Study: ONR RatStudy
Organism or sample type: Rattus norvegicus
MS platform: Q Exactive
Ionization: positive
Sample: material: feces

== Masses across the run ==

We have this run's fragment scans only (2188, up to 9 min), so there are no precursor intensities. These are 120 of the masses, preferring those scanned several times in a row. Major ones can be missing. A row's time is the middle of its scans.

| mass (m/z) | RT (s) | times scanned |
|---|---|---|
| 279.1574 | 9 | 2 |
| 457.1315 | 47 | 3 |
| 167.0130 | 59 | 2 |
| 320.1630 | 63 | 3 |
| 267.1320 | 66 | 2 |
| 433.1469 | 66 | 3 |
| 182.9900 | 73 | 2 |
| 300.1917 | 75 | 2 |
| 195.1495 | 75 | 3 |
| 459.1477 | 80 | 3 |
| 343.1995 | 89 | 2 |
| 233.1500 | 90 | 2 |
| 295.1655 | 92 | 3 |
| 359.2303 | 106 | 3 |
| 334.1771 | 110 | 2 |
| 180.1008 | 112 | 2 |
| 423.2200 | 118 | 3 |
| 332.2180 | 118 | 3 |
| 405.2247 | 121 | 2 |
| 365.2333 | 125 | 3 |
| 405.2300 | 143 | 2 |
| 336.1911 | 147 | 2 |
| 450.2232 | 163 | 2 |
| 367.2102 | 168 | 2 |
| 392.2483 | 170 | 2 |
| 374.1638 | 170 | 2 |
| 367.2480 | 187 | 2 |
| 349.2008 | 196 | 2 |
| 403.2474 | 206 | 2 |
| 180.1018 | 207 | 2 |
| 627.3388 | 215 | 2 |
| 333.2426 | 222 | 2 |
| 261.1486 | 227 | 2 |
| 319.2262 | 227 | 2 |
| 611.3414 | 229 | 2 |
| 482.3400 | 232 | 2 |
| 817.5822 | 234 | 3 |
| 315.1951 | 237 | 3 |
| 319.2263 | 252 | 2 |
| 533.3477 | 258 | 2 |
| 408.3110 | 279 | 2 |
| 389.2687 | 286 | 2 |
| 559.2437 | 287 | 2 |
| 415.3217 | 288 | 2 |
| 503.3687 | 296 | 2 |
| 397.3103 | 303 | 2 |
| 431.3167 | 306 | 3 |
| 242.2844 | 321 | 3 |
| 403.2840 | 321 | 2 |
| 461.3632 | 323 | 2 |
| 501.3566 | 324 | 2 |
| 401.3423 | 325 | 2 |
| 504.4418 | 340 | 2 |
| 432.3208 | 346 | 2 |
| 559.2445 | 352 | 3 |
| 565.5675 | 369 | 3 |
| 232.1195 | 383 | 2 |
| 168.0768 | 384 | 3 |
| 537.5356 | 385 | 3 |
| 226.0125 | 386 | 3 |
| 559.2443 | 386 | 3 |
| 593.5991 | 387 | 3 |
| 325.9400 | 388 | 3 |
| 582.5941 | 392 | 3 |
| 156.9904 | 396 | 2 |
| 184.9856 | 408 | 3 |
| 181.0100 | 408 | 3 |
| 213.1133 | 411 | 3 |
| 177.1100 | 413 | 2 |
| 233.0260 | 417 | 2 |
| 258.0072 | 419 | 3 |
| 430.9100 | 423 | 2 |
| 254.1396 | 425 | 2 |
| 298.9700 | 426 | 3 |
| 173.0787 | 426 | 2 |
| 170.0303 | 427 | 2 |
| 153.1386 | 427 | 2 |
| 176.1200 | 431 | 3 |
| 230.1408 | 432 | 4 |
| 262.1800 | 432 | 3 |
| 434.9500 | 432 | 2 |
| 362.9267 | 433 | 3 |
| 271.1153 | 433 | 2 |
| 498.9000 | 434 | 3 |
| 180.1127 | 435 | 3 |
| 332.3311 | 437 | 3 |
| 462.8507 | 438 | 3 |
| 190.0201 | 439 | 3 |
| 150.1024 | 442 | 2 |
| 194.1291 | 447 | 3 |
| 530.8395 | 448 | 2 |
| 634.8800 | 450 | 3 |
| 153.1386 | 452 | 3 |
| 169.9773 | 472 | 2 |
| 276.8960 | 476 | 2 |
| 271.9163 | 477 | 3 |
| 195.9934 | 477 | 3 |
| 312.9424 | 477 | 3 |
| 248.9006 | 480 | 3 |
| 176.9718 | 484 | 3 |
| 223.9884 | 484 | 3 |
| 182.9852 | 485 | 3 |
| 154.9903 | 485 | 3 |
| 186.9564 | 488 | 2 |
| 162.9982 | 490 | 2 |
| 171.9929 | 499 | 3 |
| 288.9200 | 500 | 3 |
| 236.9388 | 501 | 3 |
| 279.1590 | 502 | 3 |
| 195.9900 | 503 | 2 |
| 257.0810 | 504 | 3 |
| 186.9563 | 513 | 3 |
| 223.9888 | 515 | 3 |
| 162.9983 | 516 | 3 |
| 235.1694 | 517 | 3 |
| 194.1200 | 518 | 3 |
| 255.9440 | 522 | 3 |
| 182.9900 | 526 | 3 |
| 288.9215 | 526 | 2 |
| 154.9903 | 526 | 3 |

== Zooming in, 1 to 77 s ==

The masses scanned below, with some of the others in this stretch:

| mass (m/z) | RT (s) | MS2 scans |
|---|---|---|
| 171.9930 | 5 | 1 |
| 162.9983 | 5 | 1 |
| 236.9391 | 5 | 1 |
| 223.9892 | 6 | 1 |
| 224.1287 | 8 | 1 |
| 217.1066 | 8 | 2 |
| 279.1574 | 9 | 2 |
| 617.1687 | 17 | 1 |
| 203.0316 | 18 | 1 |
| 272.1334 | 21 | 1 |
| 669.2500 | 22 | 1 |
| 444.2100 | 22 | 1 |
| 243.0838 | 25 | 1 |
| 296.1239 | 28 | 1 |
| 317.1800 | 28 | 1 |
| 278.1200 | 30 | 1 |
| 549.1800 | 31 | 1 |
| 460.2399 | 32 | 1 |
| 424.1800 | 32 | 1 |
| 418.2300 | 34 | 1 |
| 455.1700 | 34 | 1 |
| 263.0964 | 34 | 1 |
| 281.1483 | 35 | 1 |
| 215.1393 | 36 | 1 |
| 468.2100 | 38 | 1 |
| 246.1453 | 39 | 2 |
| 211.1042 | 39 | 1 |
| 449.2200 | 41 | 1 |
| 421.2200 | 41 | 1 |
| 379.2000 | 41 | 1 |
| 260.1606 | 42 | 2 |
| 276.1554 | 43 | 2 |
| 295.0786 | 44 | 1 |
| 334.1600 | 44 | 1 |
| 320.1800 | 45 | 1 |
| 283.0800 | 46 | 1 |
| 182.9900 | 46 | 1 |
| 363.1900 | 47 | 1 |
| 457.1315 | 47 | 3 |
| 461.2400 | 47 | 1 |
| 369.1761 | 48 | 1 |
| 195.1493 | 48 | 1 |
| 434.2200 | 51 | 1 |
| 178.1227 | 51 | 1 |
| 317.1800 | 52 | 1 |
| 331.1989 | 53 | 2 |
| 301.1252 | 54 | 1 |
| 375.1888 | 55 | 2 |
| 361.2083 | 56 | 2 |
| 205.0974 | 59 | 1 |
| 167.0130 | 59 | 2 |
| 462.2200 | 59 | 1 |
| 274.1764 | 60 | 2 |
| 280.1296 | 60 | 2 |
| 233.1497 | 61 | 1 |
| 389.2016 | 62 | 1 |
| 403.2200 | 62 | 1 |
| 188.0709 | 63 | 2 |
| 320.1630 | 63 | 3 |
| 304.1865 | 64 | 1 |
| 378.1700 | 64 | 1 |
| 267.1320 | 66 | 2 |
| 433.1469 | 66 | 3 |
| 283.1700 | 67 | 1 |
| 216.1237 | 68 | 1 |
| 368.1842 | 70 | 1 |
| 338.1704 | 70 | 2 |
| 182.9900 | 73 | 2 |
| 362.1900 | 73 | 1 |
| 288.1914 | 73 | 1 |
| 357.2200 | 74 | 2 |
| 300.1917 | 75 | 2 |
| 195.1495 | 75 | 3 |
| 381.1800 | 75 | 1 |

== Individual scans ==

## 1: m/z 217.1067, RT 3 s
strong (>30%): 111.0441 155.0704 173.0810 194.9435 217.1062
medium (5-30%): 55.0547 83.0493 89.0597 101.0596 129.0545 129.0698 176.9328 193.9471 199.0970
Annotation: Tentative composition C10H17O5+. A better scan would help confirm this. (p = 0.81).
Fragment ions: 217.1062 C10H17O5+ precursor | 199.0970 C10H15O4+ (H2O lost) | 173.0810 C8H13O4+ (C2H4O lost) | 155.0704 C8H11O3+ (C2H6O2 lost) | 129.0545 C6H9O3+ (C4H8O2 lost) | 111.0441 C6H7O2+ | 101.0596 C5H9O2+ | 89.0597 C4H9O2+ | 83.0493 C5H7O+ | 55.0547 C4H7+

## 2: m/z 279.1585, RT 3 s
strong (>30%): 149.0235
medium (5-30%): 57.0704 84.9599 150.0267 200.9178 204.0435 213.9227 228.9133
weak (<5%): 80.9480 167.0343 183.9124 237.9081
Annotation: Ion C16H23O4+, likely [M+H]+ of C16H22O4; structure open. A better scan would help confirm this. (p = 0.80).
Possible structures for C16H22O4 [M+H]+ (probability): Octyl hydrogen phthalate, CCCCCCCCOC(=O)c1ccccc1C(=O)O (20%) | Diisobutyl phthalate, CC(C)COC(=O)c1ccccc1C(=O)OCC(C)C (8%) | Dibutyl phthalate, CCCCOC(=O)c1ccccc1C(=O)OCCCC (4%) | 2-Methyl butyl propyl phthalate, CCCOC(=O)c1ccccc1C(=O)OCC(C)CC (4%) | something else (64%)
Fragment ions: 167.0343 C8H7O4+ | 149.0235 C8H5O3+ | 57.0704 C4H9+

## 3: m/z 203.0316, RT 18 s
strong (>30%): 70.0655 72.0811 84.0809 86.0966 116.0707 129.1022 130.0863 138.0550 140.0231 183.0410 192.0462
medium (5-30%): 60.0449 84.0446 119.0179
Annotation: By mass alone: 84.0446 C4H6NO+, 70.0655 C4H8N+, 60.0449 C2H6NO+. Commonly read as 84.0446 (glutamate or glutamine fragment), 70.0655 (proline immonium), though other structures fit.

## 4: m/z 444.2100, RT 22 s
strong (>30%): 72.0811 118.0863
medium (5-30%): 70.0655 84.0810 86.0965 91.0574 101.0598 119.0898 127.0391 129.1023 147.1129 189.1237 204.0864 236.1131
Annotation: By mass alone: 147.1129 C6H15N2O2+, 118.0863 C5H12NO2+, 86.0965 C5H12N+, 84.0810 C5H10N+, 72.0811 C4H10N+, 70.0655 C4H8N+.

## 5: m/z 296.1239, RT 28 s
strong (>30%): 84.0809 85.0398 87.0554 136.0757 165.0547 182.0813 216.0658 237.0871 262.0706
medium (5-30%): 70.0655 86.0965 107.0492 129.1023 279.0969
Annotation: Tentatively Asparaginyl-Tyrosine, NC(=O)CC(N)C(=O)NC(Cc1ccc(O)cc1)C(=O)O or a related isomer (C13H17N3O5, [M+H]+). (p = 0.60). Likely class: Carboxylic acids and derivatives.
Fragment ions: 279.0969 C13H15N2O5+ (NH3 lost) | 237.0871 C11H13N2O4+ (C2H5NO lost) | 216.0658 C12H10NO3+ | 182.0813 C9H12NO3+ | 165.0547 C9H9O3+ | 136.0757 C8H10NO+ | 129.1023 C6H13N2O+ | 107.0492 C7H7O+ | 87.0554 C3H7N2O+ | 86.0965 C5H12N+ | 85.0398 C3H5N2O+ | 84.0809 C5H10N+ | 70.0655 C4H8N+

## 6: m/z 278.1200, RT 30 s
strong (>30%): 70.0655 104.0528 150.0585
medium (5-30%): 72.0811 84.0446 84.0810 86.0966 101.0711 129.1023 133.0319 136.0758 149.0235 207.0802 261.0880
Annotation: By mass alone: 86.0966 C5H12N+, 84.0810 C5H10N+, 84.0446 C4H6NO+, 72.0811 C4H10N+, 70.0655 C4H8N+. Commonly read as 86.0966 (leucine or isoleucine immonium), 84.0810 (lysine or pipecolate immonium), 70.0655 (proline immonium), though other structures fit.

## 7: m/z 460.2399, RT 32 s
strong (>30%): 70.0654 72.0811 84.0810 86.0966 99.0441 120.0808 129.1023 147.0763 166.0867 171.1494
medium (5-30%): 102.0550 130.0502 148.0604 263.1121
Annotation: Tentative composition C19H34N5O8+. The call may need more than this one scan. (p = 0.65).
Fragment ions: 263.1121 C11H19O7+ | 171.1494 C9H19N2O+ | 166.0867 C9H12NO2+ | 148.0604 C5H10NO4+ | 147.0763 C5H11N2O3+ | 130.0502 C5H8NO3+ | 129.1023 C6H13N2O+ | 120.0808 C8H10N+ | 102.0550 C4H8NO2+ | 99.0441 C5H7O2+ | 86.0966 C5H12N+ | 84.0810 C5H10N+ | 72.0811 C4H10N+ | 70.0654 C4H8N+

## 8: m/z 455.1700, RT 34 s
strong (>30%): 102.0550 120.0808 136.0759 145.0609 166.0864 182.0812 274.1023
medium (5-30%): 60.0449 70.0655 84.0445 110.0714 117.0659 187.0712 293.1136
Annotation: By mass alone: 145.0609 C5H9N2O3+, 120.0808 C8H10N+, 117.0659 C4H9N2O2+, 102.0550 C4H8NO2+, 84.0445 C4H6NO+, 70.0655 C4H8N+, 60.0449 C2H6NO+. Commonly read as 120.0808 (phenylalanine immonium), 84.0445 (glutamate or glutamine fragment), 70.0655 (proline immonium), though other structures fit.

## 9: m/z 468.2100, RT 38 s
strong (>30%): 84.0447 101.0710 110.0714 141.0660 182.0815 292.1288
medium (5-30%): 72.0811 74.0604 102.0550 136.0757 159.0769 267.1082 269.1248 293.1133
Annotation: By mass alone: 141.0660 C6H9N2O2+, 102.0550 C4H8NO2+, 101.0710 C4H9N2O+, 84.0447 C4H6NO+, 74.0604 C3H8NO+, 72.0811 C4H10N+. Commonly read as 84.0447 (glutamate or glutamine fragment), though other structures fit.

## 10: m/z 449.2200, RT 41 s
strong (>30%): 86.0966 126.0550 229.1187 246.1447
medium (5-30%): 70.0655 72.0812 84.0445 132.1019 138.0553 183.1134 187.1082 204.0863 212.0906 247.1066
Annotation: By mass alone: 138.0553 C7H8NO2+, 86.0966 C5H12N+, 84.0445 C4H6NO+, 72.0812 C4H10N+, 70.0655 C4H8N+. Commonly read as 86.0966 (leucine or isoleucine immonium), 84.0445 (glutamate or glutamine fragment), 70.0655 (proline immonium), though other structures fit.

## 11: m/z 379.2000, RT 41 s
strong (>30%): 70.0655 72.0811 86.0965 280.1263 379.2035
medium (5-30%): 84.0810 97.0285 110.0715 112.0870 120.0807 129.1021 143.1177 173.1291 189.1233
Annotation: By mass alone: 120.0807 C8H10N+, 86.0965 C5H12N+, 84.0810 C5H10N+, 72.0811 C4H10N+, 70.0655 C4H8N+. Commonly read as 120.0807 (phenylalanine immonium), 86.0965 (leucine or isoleucine immonium), 84.0810 (lysine or pipecolate immonium), though other structures fit. Candidate ion formulas, none certain: C23H27N2O3+ 0.13.

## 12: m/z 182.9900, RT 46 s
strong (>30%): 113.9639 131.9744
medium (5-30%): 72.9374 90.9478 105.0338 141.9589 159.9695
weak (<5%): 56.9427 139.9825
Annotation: Reads as inorganic or metal-containing ion. (p = 0.80)

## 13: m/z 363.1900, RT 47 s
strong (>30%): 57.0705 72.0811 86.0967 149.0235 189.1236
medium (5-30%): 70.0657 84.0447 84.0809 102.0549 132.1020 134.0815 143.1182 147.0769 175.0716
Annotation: By mass alone: 143.1182 C7H15N2O+, 134.0815 C5H12NO3+, 102.0549 C4H8NO2+, 86.0967 C5H12N+, 84.0809 C5H10N+, 84.0447 C4H6NO+, 72.0811 C4H10N+, 70.0657 C4H8N+, 57.0705 C4H9+. Commonly read as 86.0967 (leucine or isoleucine immonium), 84.0809 (lysine or pipecolate immonium), 84.0447 (glutamate or glutamine fragment), though other structures fit. Candidate ion formulas, none certain: C19H27N2O5+ 0.10.

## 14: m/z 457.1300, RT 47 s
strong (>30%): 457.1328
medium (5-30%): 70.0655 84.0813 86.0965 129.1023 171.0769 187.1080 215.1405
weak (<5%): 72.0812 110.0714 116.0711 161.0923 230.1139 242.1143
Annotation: By mass alone: 161.0923 C6H13N2O3+, 116.0711 C5H10NO2+, 86.0965 C5H12N+, 84.0813 C5H10N+, 72.0812 C4H10N+, 70.0655 C4H8N+. Commonly read as 86.0965 (leucine or isoleucine immonium), 84.0813 (lysine or pipecolate immonium), 70.0655 (proline immonium), though other structures fit.

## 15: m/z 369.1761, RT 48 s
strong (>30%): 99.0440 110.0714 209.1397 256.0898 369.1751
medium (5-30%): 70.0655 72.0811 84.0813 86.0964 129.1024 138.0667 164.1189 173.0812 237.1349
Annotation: Tentative composition C14H26N4NaO6+. This ion alone may not settle the call. (p = 0.57).
Fragment ions: 369.1751 C14H26N4NaO6+ precursor | 256.0898 C8H15N3NaO5+ | 237.1349 C11H17N4O2+ | 173.0812 C8H13O4+ | 164.1189 C9H14N3+ | 138.0667 C6H8N3O+ | 129.1024 C6H13N2O+ | 110.0714 C5H8N3+ | 99.0440 C5H7O2+ | 86.0964 C5H12N+ | 84.0813 C5H10N+ | 72.0811 C4H10N+ | 70.0655 C4H8N+

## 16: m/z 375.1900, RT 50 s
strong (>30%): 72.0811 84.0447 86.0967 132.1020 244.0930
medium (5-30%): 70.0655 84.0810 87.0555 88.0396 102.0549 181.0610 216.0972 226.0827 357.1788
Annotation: Tentatively Asn-Glu-Ile, CCC(C)C(NC(=O)C(CCC(=O)O)NC(=O)C(N)CC(N)=O)C(=O)O or a related isomer (C15H26N4O7, [M+H]+). (p = 0.52).
Possible structures for C15H26N4O7 [M+H]+ (probability): Asn-Glu-Ile, CCC(C)C(NC(=O)C(CCC(=O)O)NC(=O)C(N)CC(N)=O)C(=O)O (34%) | Asn-Glu-Leu, CC(C)CC(NC(=O)C(CCC(=O)O)NC(=O)C(N)CC(N)=O)C(=O)O (3%) | something else (63%)
Fragment ions: 357.1788 C15H25N4O6+ (H2O lost) | 244.0930 C9H14N3O5+ | 226.0827 C9H12N3O4+ | 216.0972 C8H14N3O4+ | 181.0610 C8H9N2O3+ | 132.1020 C6H14NO2+ | 102.0549 C4H8NO2+ | 88.0396 C3H6NO2+ | 87.0555 C3H7N2O+ | 86.0967 C5H12N+ | 84.0810 C5H10N+ | 84.0447 C4H6NO+ | 72.0811 C4H10N+ | 70.0655 C4H8N+

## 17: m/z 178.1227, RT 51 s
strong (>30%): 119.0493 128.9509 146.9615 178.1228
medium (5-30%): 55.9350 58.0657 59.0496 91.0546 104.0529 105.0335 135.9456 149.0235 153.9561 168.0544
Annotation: Tentative composition C11H16NO+. A better scan would help confirm this. Much of the strong signal is not assigned to this ion.

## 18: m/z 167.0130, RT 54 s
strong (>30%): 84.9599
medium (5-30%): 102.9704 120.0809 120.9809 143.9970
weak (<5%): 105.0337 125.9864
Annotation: Likely calcium adduct ion: CaC5H7N2O2+. (p = 0.86)

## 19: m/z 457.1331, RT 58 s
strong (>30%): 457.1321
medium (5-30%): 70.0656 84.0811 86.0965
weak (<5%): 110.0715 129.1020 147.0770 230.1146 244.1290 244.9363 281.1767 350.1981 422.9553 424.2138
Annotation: By mass alone: 86.0965 C5H12N+, 84.0811 C5H10N+, 70.0656 C4H8N+. Commonly read as 86.0965 (leucine or isoleucine immonium), 84.0811 (lysine or pipecolate immonium), 70.0656 (proline immonium), though other structures fit.

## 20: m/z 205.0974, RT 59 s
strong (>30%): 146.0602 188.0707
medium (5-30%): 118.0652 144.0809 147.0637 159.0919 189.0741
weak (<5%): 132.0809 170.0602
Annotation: Putatively Tryptophan (C11H12N2O2, [M+H]+): NC(Cc1c[nH]c2ccccc12)C(=O)O Could also be O=C(O)CNCc1c[nH]c2ccccc12. Compound class: Indoles and derivatives.
Fragment ions: 188.0707 C11H10NO2+ (NH3 lost) | 170.0602 C11H8NO+ (H2O + NH3 lost) | 159.0919 C10H11N2+ (CH2O2 lost) | 146.0602 C9H8NO+ (C2H5NO lost) | 144.0809 C10H10N+ (CH3NO2 lost) | 132.0809 C9H10N+ (C2H3NO2 lost) | 118.0652 C8H8N+ (C3H5NO2 lost)

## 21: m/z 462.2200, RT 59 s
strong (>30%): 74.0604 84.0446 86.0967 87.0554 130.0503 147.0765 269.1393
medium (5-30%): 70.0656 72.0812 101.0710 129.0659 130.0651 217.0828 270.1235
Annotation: Tentative composition C18H32N5O9+. (p = 0.51).
Fragment ions: 270.1235 C15H16N3O2+ | 217.0828 C8H13N2O5+ | 147.0765 C5H11N2O3+ | 130.0651 C9H8N+ | 130.0503 C5H8NO3+ | 129.0659 C5H9N2O2+ | 101.0710 C4H9N2O+ | 87.0554 C3H7N2O+ | 86.0967 C5H12N+ | 84.0446 C4H6NO+ | 74.0604 C3H8NO+ | 72.0812 C4H10N+ | 70.0656 C4H8N+

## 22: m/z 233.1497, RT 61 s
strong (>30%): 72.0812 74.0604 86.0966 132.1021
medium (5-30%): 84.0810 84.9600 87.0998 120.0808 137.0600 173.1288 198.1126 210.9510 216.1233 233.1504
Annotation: Ion C10H21N2O4+, likely [M+H]+ of C10H20N2O4; structure open. (p = 0.96). Likely class: Carboxylic acids and derivatives.
Possible structures for C10H20N2O4 [M+H]+ (probability): COC(=O)C(NC(=O)C(N)C(C)O)C(C)C (in silico) (23%) | something else (77%)
Fragment ions: 233.1504 C10H21N2O4+ precursor | 216.1233 C10H18NO4+ (NH3 lost) | 198.1126 C10H16NO3+ (H2O + NH3 lost) | 173.1288 C8H17N2O2+ (C2H4O2 lost) | 137.0600 C8H9O2+ | 132.1021 C6H14NO2+ | 120.0808 C8H10N+ | 86.0966 C5H12N+ | 84.0810 C5H10N+ | 74.0604 C3H8NO+ | 72.0812 C4H10N+

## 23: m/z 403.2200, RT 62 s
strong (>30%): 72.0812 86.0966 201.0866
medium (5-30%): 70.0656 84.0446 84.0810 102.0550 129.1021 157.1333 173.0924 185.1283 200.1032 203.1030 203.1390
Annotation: Ion C17H31N4O7+, likely [M+H]+ of C17H30N4O7; structure open. (p = 0.96).
Fragment ions: 203.1390 C9H19N2O3+ | 203.1030 C8H15N2O4+ | 201.0866 C8H13N2O4+ | 200.1032 C8H14N3O3+ | 185.1283 C9H17N2O2+ | 173.0924 C7H13N2O3+ | 157.1333 C8H17N2O+ | 129.1021 C6H13N2O+ | 102.0550 C4H8NO2+ | 86.0966 C5H12N+ | 84.0810 C5H10N+ | 84.0446 C4H6NO+ | 72.0812 C4H10N+ | 70.0656 C4H8N+

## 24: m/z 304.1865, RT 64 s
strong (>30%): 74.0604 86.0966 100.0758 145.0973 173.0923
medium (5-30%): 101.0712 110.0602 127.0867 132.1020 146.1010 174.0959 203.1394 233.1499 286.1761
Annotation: Ion C13H26N3O5+, likely [M+H]+ of C13H25N3O5; structure open. (p = 1.00). Likely class: Polypeptides.
Possible structures for C13H25N3O5 [M+H]+ (probability): Ala-Thr-Leu, CC(C)CC(NC(=O)C(NC(=O)C(C)N)C(C)O)C(=O)O (11%) | Thr-Ala-Leu, CC(C)CC(NC(=O)C(C)NC(=O)C(N)C(C)O)C(=O)O (6%) | Ala-Thr-Ile, CCC(C)C(NC(=O)C(NC(=O)C(C)N)C(C)O)C(=O)O (4%) | something else (79%)
Fragment ions: 286.1761 C13H24N3O4+ (H2O lost) | 233.1499 C10H21N2O4+ (C3H5NO lost) | 203.1394 C9H19N2O3+ | 173.0923 C7H13N2O3+ | 145.0973 C6H13N2O2+ | 132.1020 C6H14NO2+ | 127.0867 C6H11N2O+ | 110.0602 C6H8NO+ | 101.0712 C4H9N2O+ | 100.0758 C5H10NO+ | 86.0966 C5H12N+ | 74.0604 C3H8NO+

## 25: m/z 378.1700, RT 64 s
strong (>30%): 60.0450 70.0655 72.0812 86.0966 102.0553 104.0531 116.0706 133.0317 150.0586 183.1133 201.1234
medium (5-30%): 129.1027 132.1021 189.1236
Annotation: Tentatively Glu-Val-Met, CSCCC(NC(=O)C(NC(=O)C(N)CCC(=O)O)C(C)C)C(=O)O or a related isomer (C15H27N3O6S, [M+H]+). (p = 0.53).
Fragment ions: 201.1234 C9H17N2O3+ | 189.1236 C8H17N2O3+ | 183.1133 C9H15N2O2+ | 150.0586 C5H12NO2S+ | 133.0317 C5H9O2S+ | 132.1021 C6H14NO2+ | 129.1027 C6H13N2O+ | 116.0706 C5H10NO2+ | 104.0531 C4H10NS+ | 102.0553 C4H8NO2+ | 86.0966 C5H12N+ | 72.0812 C4H10N+ | 70.0655 C4H8N+ | 60.0450 C2H6NO+

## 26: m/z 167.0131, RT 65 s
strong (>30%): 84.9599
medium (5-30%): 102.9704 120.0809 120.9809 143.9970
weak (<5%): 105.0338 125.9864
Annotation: Likely calcium adduct ion: CaC5H7N2O2+. (p = 0.86)

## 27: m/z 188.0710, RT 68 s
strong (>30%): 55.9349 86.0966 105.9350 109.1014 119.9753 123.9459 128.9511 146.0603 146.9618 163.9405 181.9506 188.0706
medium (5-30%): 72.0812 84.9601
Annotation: Elutes with scan 20, and together they fit one molecule, C11H12N2O2, as [M+H]+ there and [M+H-NH3]+ here. The ion is then C11H10NO2+.

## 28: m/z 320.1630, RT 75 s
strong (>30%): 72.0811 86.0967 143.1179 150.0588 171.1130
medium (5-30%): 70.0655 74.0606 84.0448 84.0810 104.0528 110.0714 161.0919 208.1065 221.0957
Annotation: Ion C13H26N3O4S+, likely [M+H]+ of C13H25N3O4S; structure open. (p = 0.96).
Possible structures for C13H25N3O4S [M+H]+ (probability): Val-Ala-Met, CSCCC(NC(=O)C(C)NC(=O)C(N)C(C)C)C(=O)O (28%) | something else (72%)
Fragment ions: 221.0957 C8H17N2O3S+ (C5H9NO lost) | 171.1130 C8H15N2O2+ | 161.0919 C6H13N2O3+ | 150.0588 C5H12NO2S+ | 143.1179 C7H15N2O+ | 110.0714 C5H8N3+ | 104.0528 C4H10NS+ | 86.0967 C5H12N+ | 84.0810 C5H10N+ | 84.0448 C4H6NO+ | 74.0606 C3H8NO+ | 72.0811 C4H10N+ | 70.0655 C4H8N+

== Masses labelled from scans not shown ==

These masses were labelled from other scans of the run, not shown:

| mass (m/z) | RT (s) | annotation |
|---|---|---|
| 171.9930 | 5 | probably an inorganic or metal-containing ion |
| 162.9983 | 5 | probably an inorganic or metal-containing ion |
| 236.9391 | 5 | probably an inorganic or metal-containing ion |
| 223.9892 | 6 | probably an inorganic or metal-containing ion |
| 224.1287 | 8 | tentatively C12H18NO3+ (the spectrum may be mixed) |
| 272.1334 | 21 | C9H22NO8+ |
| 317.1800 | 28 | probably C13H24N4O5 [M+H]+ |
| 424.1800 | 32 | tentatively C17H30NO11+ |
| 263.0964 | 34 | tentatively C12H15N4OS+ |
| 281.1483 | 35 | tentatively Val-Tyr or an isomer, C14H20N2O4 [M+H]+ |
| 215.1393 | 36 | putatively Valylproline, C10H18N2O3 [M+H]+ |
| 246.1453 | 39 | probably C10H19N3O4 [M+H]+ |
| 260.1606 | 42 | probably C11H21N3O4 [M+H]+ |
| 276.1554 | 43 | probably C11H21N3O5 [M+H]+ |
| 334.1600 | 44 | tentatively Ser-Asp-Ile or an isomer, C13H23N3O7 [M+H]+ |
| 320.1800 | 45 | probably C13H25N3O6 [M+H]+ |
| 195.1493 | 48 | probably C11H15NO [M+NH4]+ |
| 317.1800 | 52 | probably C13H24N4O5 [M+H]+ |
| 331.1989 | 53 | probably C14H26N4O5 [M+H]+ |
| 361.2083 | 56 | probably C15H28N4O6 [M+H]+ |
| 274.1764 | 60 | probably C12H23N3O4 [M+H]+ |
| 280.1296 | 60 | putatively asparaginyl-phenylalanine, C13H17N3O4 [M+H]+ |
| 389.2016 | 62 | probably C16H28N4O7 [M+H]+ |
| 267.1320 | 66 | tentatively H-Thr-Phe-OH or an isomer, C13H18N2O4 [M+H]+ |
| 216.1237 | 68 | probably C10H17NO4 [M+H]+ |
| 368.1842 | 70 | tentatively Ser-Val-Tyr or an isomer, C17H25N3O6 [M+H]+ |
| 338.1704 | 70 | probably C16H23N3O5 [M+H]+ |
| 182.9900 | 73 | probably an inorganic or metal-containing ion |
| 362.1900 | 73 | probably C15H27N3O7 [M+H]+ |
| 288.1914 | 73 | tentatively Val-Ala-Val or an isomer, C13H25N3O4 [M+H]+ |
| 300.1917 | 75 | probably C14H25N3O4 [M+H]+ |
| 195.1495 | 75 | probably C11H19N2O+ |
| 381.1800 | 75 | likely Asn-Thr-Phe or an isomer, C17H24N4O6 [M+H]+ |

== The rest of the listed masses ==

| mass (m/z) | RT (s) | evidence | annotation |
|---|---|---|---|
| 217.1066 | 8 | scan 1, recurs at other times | tentatively C10H17O5+ (perhaps background, or a peak's tail) |
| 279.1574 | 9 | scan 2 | probably C16H22O4 [M+H]+ |
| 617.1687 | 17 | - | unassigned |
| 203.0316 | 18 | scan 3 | unassigned |
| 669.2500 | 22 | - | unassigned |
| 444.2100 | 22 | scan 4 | unassigned |
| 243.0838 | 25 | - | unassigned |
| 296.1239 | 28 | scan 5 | tentatively Asparaginyl-Tyrosine or an isomer, C13H17N3O5 [M+H]+ |
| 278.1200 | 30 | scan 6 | unassigned |
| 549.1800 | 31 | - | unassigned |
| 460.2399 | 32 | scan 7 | tentatively C19H34N5O8+ |
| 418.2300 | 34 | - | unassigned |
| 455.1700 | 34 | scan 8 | unassigned |
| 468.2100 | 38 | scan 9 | unassigned |
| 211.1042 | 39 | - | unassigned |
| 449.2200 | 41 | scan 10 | unassigned |
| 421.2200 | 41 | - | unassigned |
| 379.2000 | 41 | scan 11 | unassigned |
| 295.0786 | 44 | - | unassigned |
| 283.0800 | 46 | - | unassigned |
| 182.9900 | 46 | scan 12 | probably an inorganic or metal-containing ion |
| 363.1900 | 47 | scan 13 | unassigned |
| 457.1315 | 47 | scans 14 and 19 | unassigned |
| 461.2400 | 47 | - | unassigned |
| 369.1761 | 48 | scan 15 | tentatively C14H26N4NaO6+ |
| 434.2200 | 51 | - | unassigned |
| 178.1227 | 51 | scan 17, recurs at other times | tentatively C11H16NO+ (the spectrum may be mixed) (perhaps background, or a peak's tail) |
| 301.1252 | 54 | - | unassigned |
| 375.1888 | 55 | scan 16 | tentatively Asn-Glu-Ile or an isomer, C15H26N4O7 [M+H]+ |
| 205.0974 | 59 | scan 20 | putatively Tryptophan or an isomer, C11H12N2O2 [M+H]+ |
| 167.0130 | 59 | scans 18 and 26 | probably a calcium adduct ion |
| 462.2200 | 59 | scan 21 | tentatively C18H32N5O9+ |
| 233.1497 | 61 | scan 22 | probably C10H20N2O4 [M+H]+ |
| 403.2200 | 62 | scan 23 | probably C17H30N4O7 [M+H]+ |
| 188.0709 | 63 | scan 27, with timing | probably [M+H-NH3]+ of the molecule that gives 205.0974 (putatively Tryptophan or an isomer) |
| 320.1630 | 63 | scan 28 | probably C13H25N3O4S [M+H]+ |
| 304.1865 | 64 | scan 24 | probably C13H25N3O5 [M+H]+ |
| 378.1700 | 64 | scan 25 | tentatively Glu-Val-Met or an isomer, C15H27N3O6S [M+H]+ |
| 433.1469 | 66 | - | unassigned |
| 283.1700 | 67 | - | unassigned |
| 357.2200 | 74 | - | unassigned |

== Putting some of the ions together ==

- At 59 s, 2 masses probably come from one molecule, putatively Tryptophan or an isomer (C11H12N2O2): 205.0974 [M+H]+ and 188.0709 [M+H-NH3]+.